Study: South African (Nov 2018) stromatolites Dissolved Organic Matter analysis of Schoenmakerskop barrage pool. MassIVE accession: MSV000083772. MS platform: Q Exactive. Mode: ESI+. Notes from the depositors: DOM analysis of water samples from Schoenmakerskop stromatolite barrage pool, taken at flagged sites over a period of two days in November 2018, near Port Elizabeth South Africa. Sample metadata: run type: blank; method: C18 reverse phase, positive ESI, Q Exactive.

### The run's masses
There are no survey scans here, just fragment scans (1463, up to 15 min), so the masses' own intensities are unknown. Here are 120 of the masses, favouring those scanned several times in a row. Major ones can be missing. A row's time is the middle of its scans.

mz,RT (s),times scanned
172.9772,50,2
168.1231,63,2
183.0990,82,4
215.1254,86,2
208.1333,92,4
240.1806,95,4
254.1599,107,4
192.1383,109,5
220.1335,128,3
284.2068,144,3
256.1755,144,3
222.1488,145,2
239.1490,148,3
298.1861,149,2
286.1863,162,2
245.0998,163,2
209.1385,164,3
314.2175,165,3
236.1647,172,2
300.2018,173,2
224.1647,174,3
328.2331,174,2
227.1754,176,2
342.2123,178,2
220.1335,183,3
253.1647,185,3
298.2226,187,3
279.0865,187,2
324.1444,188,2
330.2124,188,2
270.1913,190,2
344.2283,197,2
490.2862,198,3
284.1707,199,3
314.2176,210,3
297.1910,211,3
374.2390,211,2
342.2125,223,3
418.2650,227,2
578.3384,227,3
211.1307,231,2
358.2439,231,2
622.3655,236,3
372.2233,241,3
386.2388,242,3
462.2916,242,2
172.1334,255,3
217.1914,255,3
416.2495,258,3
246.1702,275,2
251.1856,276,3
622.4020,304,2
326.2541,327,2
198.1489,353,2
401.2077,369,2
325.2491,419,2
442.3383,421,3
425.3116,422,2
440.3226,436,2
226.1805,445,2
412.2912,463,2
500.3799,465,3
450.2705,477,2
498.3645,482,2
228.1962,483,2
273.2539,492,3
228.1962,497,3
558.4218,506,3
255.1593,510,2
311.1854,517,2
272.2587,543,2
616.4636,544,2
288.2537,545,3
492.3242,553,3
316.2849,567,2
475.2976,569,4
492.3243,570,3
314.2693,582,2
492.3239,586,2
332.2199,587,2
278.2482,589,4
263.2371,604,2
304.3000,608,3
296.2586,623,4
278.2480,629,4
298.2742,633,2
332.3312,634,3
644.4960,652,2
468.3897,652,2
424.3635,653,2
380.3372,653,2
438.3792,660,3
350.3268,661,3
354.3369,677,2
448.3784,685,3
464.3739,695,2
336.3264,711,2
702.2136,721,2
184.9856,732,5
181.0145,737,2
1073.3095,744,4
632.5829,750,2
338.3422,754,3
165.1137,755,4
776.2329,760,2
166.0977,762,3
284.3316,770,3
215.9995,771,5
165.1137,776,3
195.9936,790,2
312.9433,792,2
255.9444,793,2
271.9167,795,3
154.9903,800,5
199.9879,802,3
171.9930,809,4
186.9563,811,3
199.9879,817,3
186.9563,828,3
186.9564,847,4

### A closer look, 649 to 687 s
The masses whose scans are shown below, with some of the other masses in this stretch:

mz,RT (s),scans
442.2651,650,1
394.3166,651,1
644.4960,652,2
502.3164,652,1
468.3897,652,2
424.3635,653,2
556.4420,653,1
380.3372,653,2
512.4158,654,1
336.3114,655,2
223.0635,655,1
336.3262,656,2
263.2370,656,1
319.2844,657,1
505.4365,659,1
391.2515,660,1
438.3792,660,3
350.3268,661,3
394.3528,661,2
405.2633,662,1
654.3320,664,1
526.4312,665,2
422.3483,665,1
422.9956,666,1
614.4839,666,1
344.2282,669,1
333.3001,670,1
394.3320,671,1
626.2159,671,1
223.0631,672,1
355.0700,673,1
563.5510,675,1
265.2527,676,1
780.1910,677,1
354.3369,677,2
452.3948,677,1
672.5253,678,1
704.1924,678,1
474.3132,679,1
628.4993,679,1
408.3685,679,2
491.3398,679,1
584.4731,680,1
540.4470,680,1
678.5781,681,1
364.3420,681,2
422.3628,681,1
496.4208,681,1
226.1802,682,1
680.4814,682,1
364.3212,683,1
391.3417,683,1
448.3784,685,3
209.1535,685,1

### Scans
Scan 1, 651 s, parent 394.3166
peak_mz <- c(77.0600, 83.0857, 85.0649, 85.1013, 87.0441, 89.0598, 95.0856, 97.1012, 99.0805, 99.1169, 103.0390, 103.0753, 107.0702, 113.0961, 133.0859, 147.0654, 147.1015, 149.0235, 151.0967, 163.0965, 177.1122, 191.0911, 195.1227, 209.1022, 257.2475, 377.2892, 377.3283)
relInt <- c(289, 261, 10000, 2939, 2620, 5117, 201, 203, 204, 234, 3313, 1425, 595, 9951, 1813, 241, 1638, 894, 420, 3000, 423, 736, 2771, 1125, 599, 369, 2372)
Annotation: Ion C20H44NO6+, likely [M+NH4]+ of C20H40O6; structure open.
Peaks: 257.2475 = C16H33O2+ | 209.1022 = C8H17O6+ | 195.1227 = C8H19O5+ | 191.0911 = C8H15O5+ | 177.1122 = C8H17O4+ | 163.0965 = C7H15O4+ | 151.0967 = C6H15O4+ | 147.1015 = C7H15O3+ | 133.0859 = C6H13O3+ | 113.0961 = C7H13O+ | 107.0702 = C4H11O3+ | 103.0753 = C5H11O2+ | 103.0390 = C4H7O3+ | 89.0598 = C4H9O2+ | 87.0441 = C4H7O2+ | 85.1013 = C6H13+ | 85.0649 = C5H9O+

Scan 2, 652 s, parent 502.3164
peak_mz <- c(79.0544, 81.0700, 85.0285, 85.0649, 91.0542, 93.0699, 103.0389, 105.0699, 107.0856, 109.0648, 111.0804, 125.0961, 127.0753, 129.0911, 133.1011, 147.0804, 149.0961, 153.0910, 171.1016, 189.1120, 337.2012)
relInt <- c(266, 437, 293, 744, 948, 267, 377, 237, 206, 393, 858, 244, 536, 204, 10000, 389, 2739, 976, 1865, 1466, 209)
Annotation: C29H40O6, [M+NH4]+: CCCc1ccc(C2OC(C(O)CO)C3OC(c4ccc(CCC)cc4)OC(CCC)C3O2)cc1 or an isomer (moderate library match).
Peaks: 189.1120 = C9H17O4+ | 171.1016 = C9H15O3+ | 153.0910 = C9H13O2+ | 149.0961 = C10H13O+ | 147.0804 = C10H11O+ | 133.1011 = C10H13+ | 109.0648 = C7H9O+ | 105.0699 = C8H9+ | 91.0542 = C7H7+ | 85.0649 = C5H9O+ | 79.0544 = C6H7+

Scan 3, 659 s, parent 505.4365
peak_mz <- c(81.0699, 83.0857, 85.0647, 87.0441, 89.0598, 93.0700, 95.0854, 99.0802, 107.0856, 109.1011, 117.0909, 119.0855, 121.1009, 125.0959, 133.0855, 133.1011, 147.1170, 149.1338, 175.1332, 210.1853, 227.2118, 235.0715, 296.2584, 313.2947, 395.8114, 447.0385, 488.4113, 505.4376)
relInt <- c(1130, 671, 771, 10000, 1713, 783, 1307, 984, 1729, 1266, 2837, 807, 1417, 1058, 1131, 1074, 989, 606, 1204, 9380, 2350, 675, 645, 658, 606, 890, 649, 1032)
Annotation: Best ion formula, uncertain: C31H57N2O3+.
Peaks: 505.4376 = precursor | 488.4113 = C31H54NO3+ (loss of NH3) | 296.2584 = C18H34NO2+ | 227.2118 = C13H27N2O+ | 210.1853 = C13H24NO+ | 175.1332 = C9H19O3+ | 147.1170 = C11H15+ | 133.1011 = C10H13+ | 125.0959 = C8H13O+ | 121.1009 = C9H13+ | 119.0855 = C9H11+ | 117.0909 = C6H13O2+ | 109.1011 = C8H13+ | 107.0856 = C8H11+ | 99.0802 = C6H11O+ | 95.0854 = C7H11+ | 93.0700 = C7H9+ | 87.0441 = C4H7O2+ | 85.0647 = C5H9O+ | 83.0857 = C6H11+ | 81.0699 = C6H9+

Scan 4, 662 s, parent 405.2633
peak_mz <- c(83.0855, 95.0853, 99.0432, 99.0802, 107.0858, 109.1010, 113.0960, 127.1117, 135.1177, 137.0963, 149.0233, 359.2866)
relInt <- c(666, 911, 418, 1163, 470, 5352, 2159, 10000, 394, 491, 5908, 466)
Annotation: Ion C24H37O5+, likely [M+H]+ of C24H36O5; structure open.
Peaks: 149.0233 = C8H5O3+ | 137.0963 = C9H13O+ | 127.1117 = C8H15O+ | 113.0960 = C7H13O+ | 109.1010 = C8H13+ | 107.0858 = C8H11+ | 99.0802 = C6H11O+ | 99.0432 = C5H7O2+ | 95.0853 = C7H11+ | 83.0855 = C6H11+

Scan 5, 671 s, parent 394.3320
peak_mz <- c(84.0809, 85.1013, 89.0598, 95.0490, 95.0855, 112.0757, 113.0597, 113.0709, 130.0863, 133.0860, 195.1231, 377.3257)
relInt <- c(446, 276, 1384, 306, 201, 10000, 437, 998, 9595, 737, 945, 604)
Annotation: Ion C24H44NO3+, likely [M+H]+ of C24H43NO3; structure open.
Peaks: 130.0863 = C6H12NO2+ | 113.0597 = C6H9O2+ | 112.0757 = C6H10NO+ | 84.0809 = C5H10N+

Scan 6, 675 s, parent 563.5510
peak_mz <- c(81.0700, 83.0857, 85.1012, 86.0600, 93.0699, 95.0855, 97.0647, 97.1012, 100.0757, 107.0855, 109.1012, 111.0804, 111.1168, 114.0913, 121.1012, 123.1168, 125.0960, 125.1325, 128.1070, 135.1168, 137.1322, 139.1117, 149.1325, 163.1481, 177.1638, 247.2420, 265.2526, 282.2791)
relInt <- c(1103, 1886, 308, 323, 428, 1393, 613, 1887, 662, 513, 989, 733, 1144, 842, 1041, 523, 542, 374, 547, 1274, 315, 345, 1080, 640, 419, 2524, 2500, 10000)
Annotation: Composition C36H71N2O2+; not identified further.
Peaks: 282.2791 = C18H36NO+ | 265.2526 = C18H33O+ | 247.2420 = C18H31+ | 177.1638 = C13H21+ | 163.1481 = C12H19+ | 149.1325 = C11H17+ | 135.1168 = C10H15+ | 128.1070 = C7H14NO+ | 125.0960 = C8H13O+ | 123.1168 = C9H15+ | 121.1012 = C9H13+ | 114.0913 = C6H12NO+ | 111.1168 = C8H15+ | 111.0804 = C7H11O+ | 109.1012 = C8H13+ | 107.0855 = C8H11+ | 100.0757 = C5H10NO+ | 97.1012 = C7H13+ | 97.0647 = C6H9O+ | 95.0855 = C7H11+ | 93.0699 = C7H9+ | 83.0857 = C6H11+ | 81.0700 = C6H9+

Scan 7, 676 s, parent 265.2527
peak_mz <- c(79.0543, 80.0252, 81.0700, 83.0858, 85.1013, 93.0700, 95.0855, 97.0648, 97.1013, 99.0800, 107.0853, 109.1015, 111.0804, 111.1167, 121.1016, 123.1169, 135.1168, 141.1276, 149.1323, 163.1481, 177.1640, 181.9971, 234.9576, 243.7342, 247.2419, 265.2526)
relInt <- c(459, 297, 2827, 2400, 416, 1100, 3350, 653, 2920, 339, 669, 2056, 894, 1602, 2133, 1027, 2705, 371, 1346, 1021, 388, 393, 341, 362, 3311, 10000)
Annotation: Composition C18H33O+; not identified further. Likely class: Fatty Acyls.
Peaks: 265.2526 = precursor | 247.2419 = C18H31+ (loss of H2O) | 177.1640 = C13H21+ (loss of C5H12O) | 163.1481 = C12H19+ | 149.1323 = C11H17+ | 141.1276 = C9H17O+ | 135.1168 = C10H15+ | 123.1169 = C9H15+ | 121.1016 = C9H13+ | 111.1167 = C8H15+ | 111.0804 = C7H11O+ | 109.1015 = C8H13+ | 107.0853 = C8H11+ | 99.0800 = C6H11O+ | 97.1013 = C7H13+ | 97.0648 = C6H9O+ | 95.0855 = C7H11+ | 93.0700 = C7H9+ | 85.1013 = C6H13+ | 83.0858 = C6H11+ | 81.0700 = C6H9+ | 79.0543 = C6H7+

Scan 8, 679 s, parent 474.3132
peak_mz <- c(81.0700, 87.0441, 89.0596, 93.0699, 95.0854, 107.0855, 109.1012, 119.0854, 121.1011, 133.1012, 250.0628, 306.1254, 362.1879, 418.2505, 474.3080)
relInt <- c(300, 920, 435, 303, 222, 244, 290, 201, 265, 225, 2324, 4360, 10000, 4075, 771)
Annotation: Best ion formula, uncertain: C28H45NO3P+.
Peaks: 474.3080 = precursor | 418.2505 = C24H37NO3P+ (loss of C4H8) | 362.1879 = C20H29NO3P+ | 306.1254 = C16H21NO3P+ | 250.0628 = C12H13NO3P+
Chance of each structure for C28H44NO3P [M+H]+: CC(C)(C)c1ccc(OP(N)(=O)Oc2ccc(C(C)(C)C)cc2C(C)(C)C)c(C(C)(C)C)c1 (in silico), p=18% | not listed, p=82%

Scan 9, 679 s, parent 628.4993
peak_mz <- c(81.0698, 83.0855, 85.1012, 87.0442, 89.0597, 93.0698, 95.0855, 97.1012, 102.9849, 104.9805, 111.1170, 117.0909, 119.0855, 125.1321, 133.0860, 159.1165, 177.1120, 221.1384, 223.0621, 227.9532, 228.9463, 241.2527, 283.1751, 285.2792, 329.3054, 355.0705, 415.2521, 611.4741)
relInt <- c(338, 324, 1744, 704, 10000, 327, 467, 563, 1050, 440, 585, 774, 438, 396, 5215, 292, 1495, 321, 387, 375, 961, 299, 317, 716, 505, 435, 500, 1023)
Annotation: Tentatively CCCCCCCCCCCCCCOCCOCCOCCOCCOCCOCCOCCOCCOCCO or a related isomer (C32H66O10, [M+NH4]+). Likely class: Organooxygen compounds.
Peaks: 611.4741 = C32H67O10+ (loss of NH3) | 329.3054 = C20H41O3+ | 285.2792 = C18H37O2+ | 177.1120 = C8H17O4+ | 133.0860 = C6H13O3+ | 119.0855 = C9H11+ | 117.0909 = C6H13O2+ | 111.1170 = C8H15+ | 97.1012 = C7H13+ | 95.0855 = C7H11+ | 89.0597 = C4H9O2+ | 87.0442 = C4H7O2+ | 85.1012 = C6H13+

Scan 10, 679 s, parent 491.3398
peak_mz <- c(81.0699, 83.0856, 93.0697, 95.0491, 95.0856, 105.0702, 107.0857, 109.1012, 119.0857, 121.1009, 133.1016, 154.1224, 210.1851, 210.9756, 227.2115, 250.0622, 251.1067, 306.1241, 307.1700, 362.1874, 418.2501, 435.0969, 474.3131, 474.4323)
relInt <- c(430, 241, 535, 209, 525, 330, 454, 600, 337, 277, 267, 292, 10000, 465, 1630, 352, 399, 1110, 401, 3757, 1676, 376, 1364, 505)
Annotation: Best ion formula, uncertain: C28H48N2O3P+. Another ion of the same compound would help confirm this.

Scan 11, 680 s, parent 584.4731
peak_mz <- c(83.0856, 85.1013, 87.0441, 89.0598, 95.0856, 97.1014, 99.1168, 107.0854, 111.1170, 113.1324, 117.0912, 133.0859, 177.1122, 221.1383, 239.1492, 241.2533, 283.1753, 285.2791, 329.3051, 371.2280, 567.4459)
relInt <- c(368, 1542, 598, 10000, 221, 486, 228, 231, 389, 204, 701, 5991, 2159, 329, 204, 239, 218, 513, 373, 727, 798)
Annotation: Tentatively CCCCCCCCCCCCCCOCCOCCOCCOCCOCCOCCOCCOCCO or a related isomer (C30H62O9, [M+NH4]+). Likely class: Organooxygen compounds. This scan alone may not settle the call.
Peaks: 567.4459 = C30H63O9+ (loss of NH3) | 371.2280 = C16H35O9+ | 285.2791 = C18H37O2+ | 177.1122 = C8H17O4+ | 133.0859 = C6H13O3+ | 117.0912 = C6H13O2+ | 97.1014 = C7H13+ | 89.0598 = C4H9O2+ | 87.0441 = C4H7O2+ | 85.1013 = C6H13+

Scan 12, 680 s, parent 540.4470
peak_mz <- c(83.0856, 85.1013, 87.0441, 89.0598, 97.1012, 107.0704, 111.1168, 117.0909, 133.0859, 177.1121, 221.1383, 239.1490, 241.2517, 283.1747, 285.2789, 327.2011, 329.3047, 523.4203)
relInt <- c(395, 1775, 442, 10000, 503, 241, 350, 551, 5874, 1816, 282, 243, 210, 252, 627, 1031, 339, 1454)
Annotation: Tentatively CCCCCCCCCCCCCCOCCOCCOCCOCCOCCOCCOCCO or a related isomer (C28H58O8, [M+NH4]+). Likely class: Organooxygen compounds.
Peaks: 523.4203 = C28H59O8+ (loss of NH3) | 327.2011 = C14H31O8+ | 285.2789 = C18H37O2+ | 117.0909 = C6H13O2+ | 97.1012 = C7H13+ | 87.0441 = C4H7O2+ | 85.1013 = C6H13+

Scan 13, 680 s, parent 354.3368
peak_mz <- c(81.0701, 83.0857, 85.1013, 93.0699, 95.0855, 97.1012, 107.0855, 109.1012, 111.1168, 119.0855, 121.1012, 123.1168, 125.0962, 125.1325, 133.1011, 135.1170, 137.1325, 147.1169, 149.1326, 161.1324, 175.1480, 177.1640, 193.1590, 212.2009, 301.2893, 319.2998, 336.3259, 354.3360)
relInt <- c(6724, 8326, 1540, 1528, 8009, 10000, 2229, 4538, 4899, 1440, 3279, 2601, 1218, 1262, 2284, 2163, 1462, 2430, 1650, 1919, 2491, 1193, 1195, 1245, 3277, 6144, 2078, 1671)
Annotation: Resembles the [M+H]+ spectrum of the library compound (NCCCCCCCCCCCCCCCC(=O)C1CCCCC1, m/z 338.3417); the precursor differs by +O. Ion C22H44NO2+, neutral C22H43NO2. Treat the relationship as a lead only.
Peaks: 354.3360 = precursor | 319.2998 = C22H39O+ (loss of H2O + NH3) | 149.1326 = C11H17+ | 135.1170 = C10H15+ | 125.1325 = C9H17+ | 125.0962 = C8H13O+ | 123.1168 = C9H15+ | 121.1012 = C9H13+ | 111.1168 = C8H15+ | 109.1012 = C8H13+ | 107.0855 = C8H11+ | 97.1012 = C7H13+ | 95.0855 = C7H11+ | 93.0699 = C7H9+ | 85.1013 = C6H13+ | 83.0857 = C6H11+ | 81.0701 = C6H9+

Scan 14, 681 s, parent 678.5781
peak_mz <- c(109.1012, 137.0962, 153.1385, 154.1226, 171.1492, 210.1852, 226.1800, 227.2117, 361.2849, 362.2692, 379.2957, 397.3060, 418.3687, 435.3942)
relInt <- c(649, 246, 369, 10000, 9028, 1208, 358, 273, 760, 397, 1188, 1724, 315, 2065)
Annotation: Formula candidates: C40H76N3O5+ 0.33. Fragments with one fitting formula: 171.1492 C9H19N2O+, 154.1226 C9H16NO+, 109.1012 C8H13+.

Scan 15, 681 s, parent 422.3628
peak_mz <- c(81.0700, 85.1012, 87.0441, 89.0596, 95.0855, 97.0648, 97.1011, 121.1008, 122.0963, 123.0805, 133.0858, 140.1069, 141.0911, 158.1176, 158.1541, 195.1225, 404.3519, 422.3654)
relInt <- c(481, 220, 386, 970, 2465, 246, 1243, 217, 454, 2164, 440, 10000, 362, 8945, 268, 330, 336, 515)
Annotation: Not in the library, but it fragments like FA 18:1 amide of gamma-aminobutyric acid offset by +54.0470 = +C4H6. Likely C26H47NO3, observed as [M+H]+. The formula is firmer than the structure.
Peaks: 422.3654 = precursor | 158.1176 = C8H16NO2+ | 141.0911 = C8H13O2+ | 140.1069 = C8H14NO+ | 123.0805 = C8H11O+ | 121.1008 = C9H13+ | 97.1011 = C7H13+ | 95.0855 = C7H11+ | 87.0441 = C4H7O2+ | 81.0700 = C6H9+

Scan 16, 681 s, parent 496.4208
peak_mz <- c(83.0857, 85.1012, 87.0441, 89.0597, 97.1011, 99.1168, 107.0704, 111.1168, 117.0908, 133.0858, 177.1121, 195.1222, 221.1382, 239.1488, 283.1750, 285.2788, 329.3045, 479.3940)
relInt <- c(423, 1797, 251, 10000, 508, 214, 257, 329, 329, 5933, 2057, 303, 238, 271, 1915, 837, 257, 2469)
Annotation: Tentatively 3,6,9,12,15,18-Hexaoxadotriacontan-1-ol, CCCCCCCCCCCCCCOCCOCCOCCOCCOCCOCCO or a related isomer (C26H54O7, [M+NH4]+). Likely class: Organooxygen compounds.
Peaks: 479.3940 = C26H55O7+ (loss of NH3) | 283.1750 = C12H27O7+ | 97.1011 = C7H13+ | 85.1012 = C6H13+ | 83.0857 = C6H11+

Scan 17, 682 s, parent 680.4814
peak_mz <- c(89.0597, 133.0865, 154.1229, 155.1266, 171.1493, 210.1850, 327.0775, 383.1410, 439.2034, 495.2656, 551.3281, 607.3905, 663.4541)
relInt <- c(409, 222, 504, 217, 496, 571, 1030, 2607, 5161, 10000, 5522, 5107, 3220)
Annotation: Likely Tris(2,4-di-tert-butylphenyl)phosphate, CC(C)(C)c1ccc(OP(=O)(Oc2ccc(C(C)(C)C)cc2C(C)(C)C)Oc2ccc(C(C)(C)C)cc2C(C)(C)C)c(C(C)(C)C)c1 (C42H63O4P, [M+NH4]+). Likely class: Organic phosphoric acids and derivatives.
Peaks: 663.4541 = C42H64O4P+ (loss of NH3) | 607.3905 = C38H56O4P+ (loss of C4H11N) | 551.3281 = C34H48O4P+ | 495.2656 = C30H40O4P+ | 439.2034 = C26H32O4P+ | 383.1410 = C22H24O4P+ | 327.0775 = C18H16O4P+ | 210.1850 = C13H24NO+ | 154.1229 = C9H16NO+
Chance of each structure for C42H63O4P [M+NH4]+: Tris(2,4-di-tert-butylphenyl)phosphate, CC(C)(C)c1ccc(OP(=O)(Oc2ccc(C(C)(C)C)cc2C(C)(C)C)Oc2ccc(C(C)(C)C)cc2C(C)(C)C)c(C(C)(C)C)c1, p=83% | not listed, p=17%

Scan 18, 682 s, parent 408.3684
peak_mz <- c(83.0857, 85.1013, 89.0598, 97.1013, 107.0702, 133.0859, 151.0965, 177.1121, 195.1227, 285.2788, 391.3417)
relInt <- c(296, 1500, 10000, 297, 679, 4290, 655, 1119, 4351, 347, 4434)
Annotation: Tentatively 2-[2-[2-(2-tetradecoxyethoxy)ethoxy]ethoxy]ethanol, CCCCCCCCCCCCCCOCCOCCOCCOCCO or a related isomer (C22H46O5, [M+NH4]+).
Peaks: 391.3417 = C22H47O5+ (loss of NH3) | 195.1227 = C8H19O5+ | 151.0965 = C6H15O4+ | 107.0702 = C4H11O3+ | 85.1013 = C6H13+

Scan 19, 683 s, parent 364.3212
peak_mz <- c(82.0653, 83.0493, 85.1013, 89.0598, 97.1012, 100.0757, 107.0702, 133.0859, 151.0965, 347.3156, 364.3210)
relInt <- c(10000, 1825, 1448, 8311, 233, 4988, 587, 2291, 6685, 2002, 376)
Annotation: Best ion formula, uncertain: C23H42NO2+. Another ion of the same compound would help confirm this.
Peaks: 364.3210 = precursor | 100.0757 = C5H10NO+ | 85.1013 = C6H13+ | 83.0493 = C5H7O+ | 82.0653 = C5H8N+

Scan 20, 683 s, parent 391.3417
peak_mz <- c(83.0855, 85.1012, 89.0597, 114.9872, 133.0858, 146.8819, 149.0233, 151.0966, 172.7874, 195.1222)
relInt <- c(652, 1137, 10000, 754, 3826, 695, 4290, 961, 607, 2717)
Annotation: Elutes with scan 18, and the two masses fit one molecule, C22H46O5, as [M+NH4]+ there and [M+H]+ here. Tentatively 2-[2-[2-(2-tetradecoxyethoxy)ethoxy]ethoxy]ethanol, CCCCCCCCCCCCCCOCCOCCOCCOCCO or a related isomer (C22H46O5, [M+H]+).
Peaks: 195.1222 = C8H19O5+ | 151.0966 = C6H15O4+ | 85.1012 = C6H13+ | 83.0855 = C6H11+

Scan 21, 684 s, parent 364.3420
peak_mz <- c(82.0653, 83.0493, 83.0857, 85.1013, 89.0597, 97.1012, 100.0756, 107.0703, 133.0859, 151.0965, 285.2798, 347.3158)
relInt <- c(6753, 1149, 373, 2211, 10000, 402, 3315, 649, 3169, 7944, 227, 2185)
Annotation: Composition C20H46NO4+; not identified further.
Peaks: 347.3158 = C20H43O4+ (loss of NH3) | 151.0965 = C6H15O4+ | 107.0703 = C4H11O3+ | 97.1012 = C7H13+ | 85.1013 = C6H13+ | 83.0493 = C5H7O+

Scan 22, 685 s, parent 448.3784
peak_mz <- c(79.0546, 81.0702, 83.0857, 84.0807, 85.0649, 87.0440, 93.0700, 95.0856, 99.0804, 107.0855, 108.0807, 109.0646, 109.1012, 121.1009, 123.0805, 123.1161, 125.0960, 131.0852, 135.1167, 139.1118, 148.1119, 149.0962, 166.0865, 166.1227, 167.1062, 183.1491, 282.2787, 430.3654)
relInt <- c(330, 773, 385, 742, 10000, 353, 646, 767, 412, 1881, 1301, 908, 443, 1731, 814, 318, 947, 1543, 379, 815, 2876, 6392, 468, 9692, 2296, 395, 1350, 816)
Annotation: Composition C28H50NO3+; not identified further.
Peaks: 282.2787 = C18H36NO+ | 167.1062 = C10H15O2+ | 166.1227 = C10H16NO+ | 166.0865 = C9H12NO2+ | 149.0962 = C10H13O+ | 148.1119 = C10H14N+ | 139.1118 = C9H15O+ | 131.0852 = C10H11+ | 125.0960 = C8H13O+ | 123.0805 = C8H11O+ | 121.1009 = C9H13+ | 109.1012 = C8H13+ | 109.0646 = C7H9O+ | 108.0807 = C7H10N+ | 107.0855 = C8H11+ | 99.0804 = C6H11O+ | 95.0856 = C7H11+ | 93.0700 = C7H9+ | 85.0649 = C5H9O+ | 84.0807 = C5H10N+ | 81.0702 = C6H9+

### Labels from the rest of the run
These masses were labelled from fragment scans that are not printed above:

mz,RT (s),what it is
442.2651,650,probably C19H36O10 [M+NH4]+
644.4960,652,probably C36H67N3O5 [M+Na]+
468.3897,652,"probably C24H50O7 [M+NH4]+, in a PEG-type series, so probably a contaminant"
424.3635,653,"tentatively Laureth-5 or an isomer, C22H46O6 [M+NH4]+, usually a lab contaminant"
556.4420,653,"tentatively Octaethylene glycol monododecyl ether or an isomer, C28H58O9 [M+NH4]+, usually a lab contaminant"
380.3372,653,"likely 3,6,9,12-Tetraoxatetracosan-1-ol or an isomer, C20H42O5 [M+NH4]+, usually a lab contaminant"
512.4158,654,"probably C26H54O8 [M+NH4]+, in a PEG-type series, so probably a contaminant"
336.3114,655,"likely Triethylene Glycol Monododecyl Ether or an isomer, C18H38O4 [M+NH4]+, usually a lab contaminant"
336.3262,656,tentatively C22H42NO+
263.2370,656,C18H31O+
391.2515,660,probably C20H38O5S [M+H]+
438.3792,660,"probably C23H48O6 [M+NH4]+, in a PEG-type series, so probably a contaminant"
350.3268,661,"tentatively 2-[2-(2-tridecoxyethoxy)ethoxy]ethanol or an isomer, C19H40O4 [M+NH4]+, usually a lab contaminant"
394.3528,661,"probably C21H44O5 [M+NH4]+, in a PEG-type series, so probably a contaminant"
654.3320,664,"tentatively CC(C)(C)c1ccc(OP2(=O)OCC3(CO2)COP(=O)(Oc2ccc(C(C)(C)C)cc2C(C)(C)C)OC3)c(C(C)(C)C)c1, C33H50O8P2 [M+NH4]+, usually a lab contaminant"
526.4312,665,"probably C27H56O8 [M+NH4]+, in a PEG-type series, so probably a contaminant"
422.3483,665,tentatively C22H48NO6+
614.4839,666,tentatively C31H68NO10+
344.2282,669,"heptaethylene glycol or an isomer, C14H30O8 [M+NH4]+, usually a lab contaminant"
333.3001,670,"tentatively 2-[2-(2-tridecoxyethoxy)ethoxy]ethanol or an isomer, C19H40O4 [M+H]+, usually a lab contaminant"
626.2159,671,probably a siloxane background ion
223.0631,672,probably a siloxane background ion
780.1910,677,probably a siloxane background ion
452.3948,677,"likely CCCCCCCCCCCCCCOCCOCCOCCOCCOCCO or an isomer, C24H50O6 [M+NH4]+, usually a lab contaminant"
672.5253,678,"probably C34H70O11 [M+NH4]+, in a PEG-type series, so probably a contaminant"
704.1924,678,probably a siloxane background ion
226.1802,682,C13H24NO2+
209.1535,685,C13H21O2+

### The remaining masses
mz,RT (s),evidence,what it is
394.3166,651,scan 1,probably C20H40O6 [M+NH4]+
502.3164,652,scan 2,"tentatively CCCc1ccc(C2OC(C(O)CO)C3OC(c4ccc(CCC)cc4)OC(CCC)C3O2)cc1 or an isomer, C29H40O6 [M+NH4]+"
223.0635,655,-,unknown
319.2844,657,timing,"probably [M+H]+ of the molecule that gives 336.3114 (likely Triethylene Glycol Monododecyl Ether or an isomer), usually a lab contaminant"
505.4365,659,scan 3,tentatively C31H57N2O3+
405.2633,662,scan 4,probably C24H36O5 [M+H]+
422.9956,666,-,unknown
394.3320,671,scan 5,probably C24H43NO3 [M+H]+
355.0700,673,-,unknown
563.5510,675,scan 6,C36H71N2O2+
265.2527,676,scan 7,C18H33O+
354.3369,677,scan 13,probably C22H43NO2 [M+H]+
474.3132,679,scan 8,tentatively C28H45NO3P+
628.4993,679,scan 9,"tentatively CCCCCCCCCCCCCCOCCOCCOCCOCCOCCOCCOCCOCCOCCO or an isomer, C32H66O10 [M+NH4]+, usually a lab contaminant"
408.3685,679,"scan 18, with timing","probably [M+NH4]+ of the molecule that gives 391.3417 (C22H46O5), usually a lab contaminant"
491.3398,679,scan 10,tentatively C28H48N2O3P+
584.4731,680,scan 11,"tentatively CCCCCCCCCCCCCCOCCOCCOCCOCCOCCOCCOCCOCCO or an isomer, C30H62O9 [M+NH4]+, usually a lab contaminant"
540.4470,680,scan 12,"tentatively CCCCCCCCCCCCCCOCCOCCOCCOCCOCCOCCOCCO or an isomer, C28H58O8 [M+NH4]+, usually a lab contaminant"
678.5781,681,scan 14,unknown
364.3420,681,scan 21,"C20H46NO4+, in a PEG-type series, so probably a contaminant"
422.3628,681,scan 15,probably C26H47NO3 [M+H]+
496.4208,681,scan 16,"tentatively 3,6,9,12,15,18-Hexaoxadotriacontan-1-ol or an isomer, C26H54O7 [M+NH4]+, usually a lab contaminant"
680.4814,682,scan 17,"likely Tris(2,4-di-tert-butylphenyl)phosphate, C42H63O4P [M+NH4]+, usually a lab contaminant"
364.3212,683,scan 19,tentatively C23H42NO2+
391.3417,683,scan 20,"tentatively 2-[2-[2-(2-tetradecoxyethoxy)ethoxy]ethoxy]ethanol or an isomer, C22H46O5 [M+H]+, usually a lab contaminant"
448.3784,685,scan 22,C28H50NO3+

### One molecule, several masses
- At 655 s, 2 masses probably come from one molecule, likely Triethylene Glycol Monododecyl Ether or an isomer (C18H38O4), usually a lab contaminant: 336.3114 [M+NH4]+ and 319.2844 [M+H]+.
- At 683 s, 2 masses probably come from one molecule, tentatively 2-[2-[2-(2-tetradecoxyethoxy)ethoxy]ethoxy]ethanol or an isomer (C22H46O5), usually a lab contaminant: 391.3417 [M+H]+ and 408.3685 [M+NH4]+.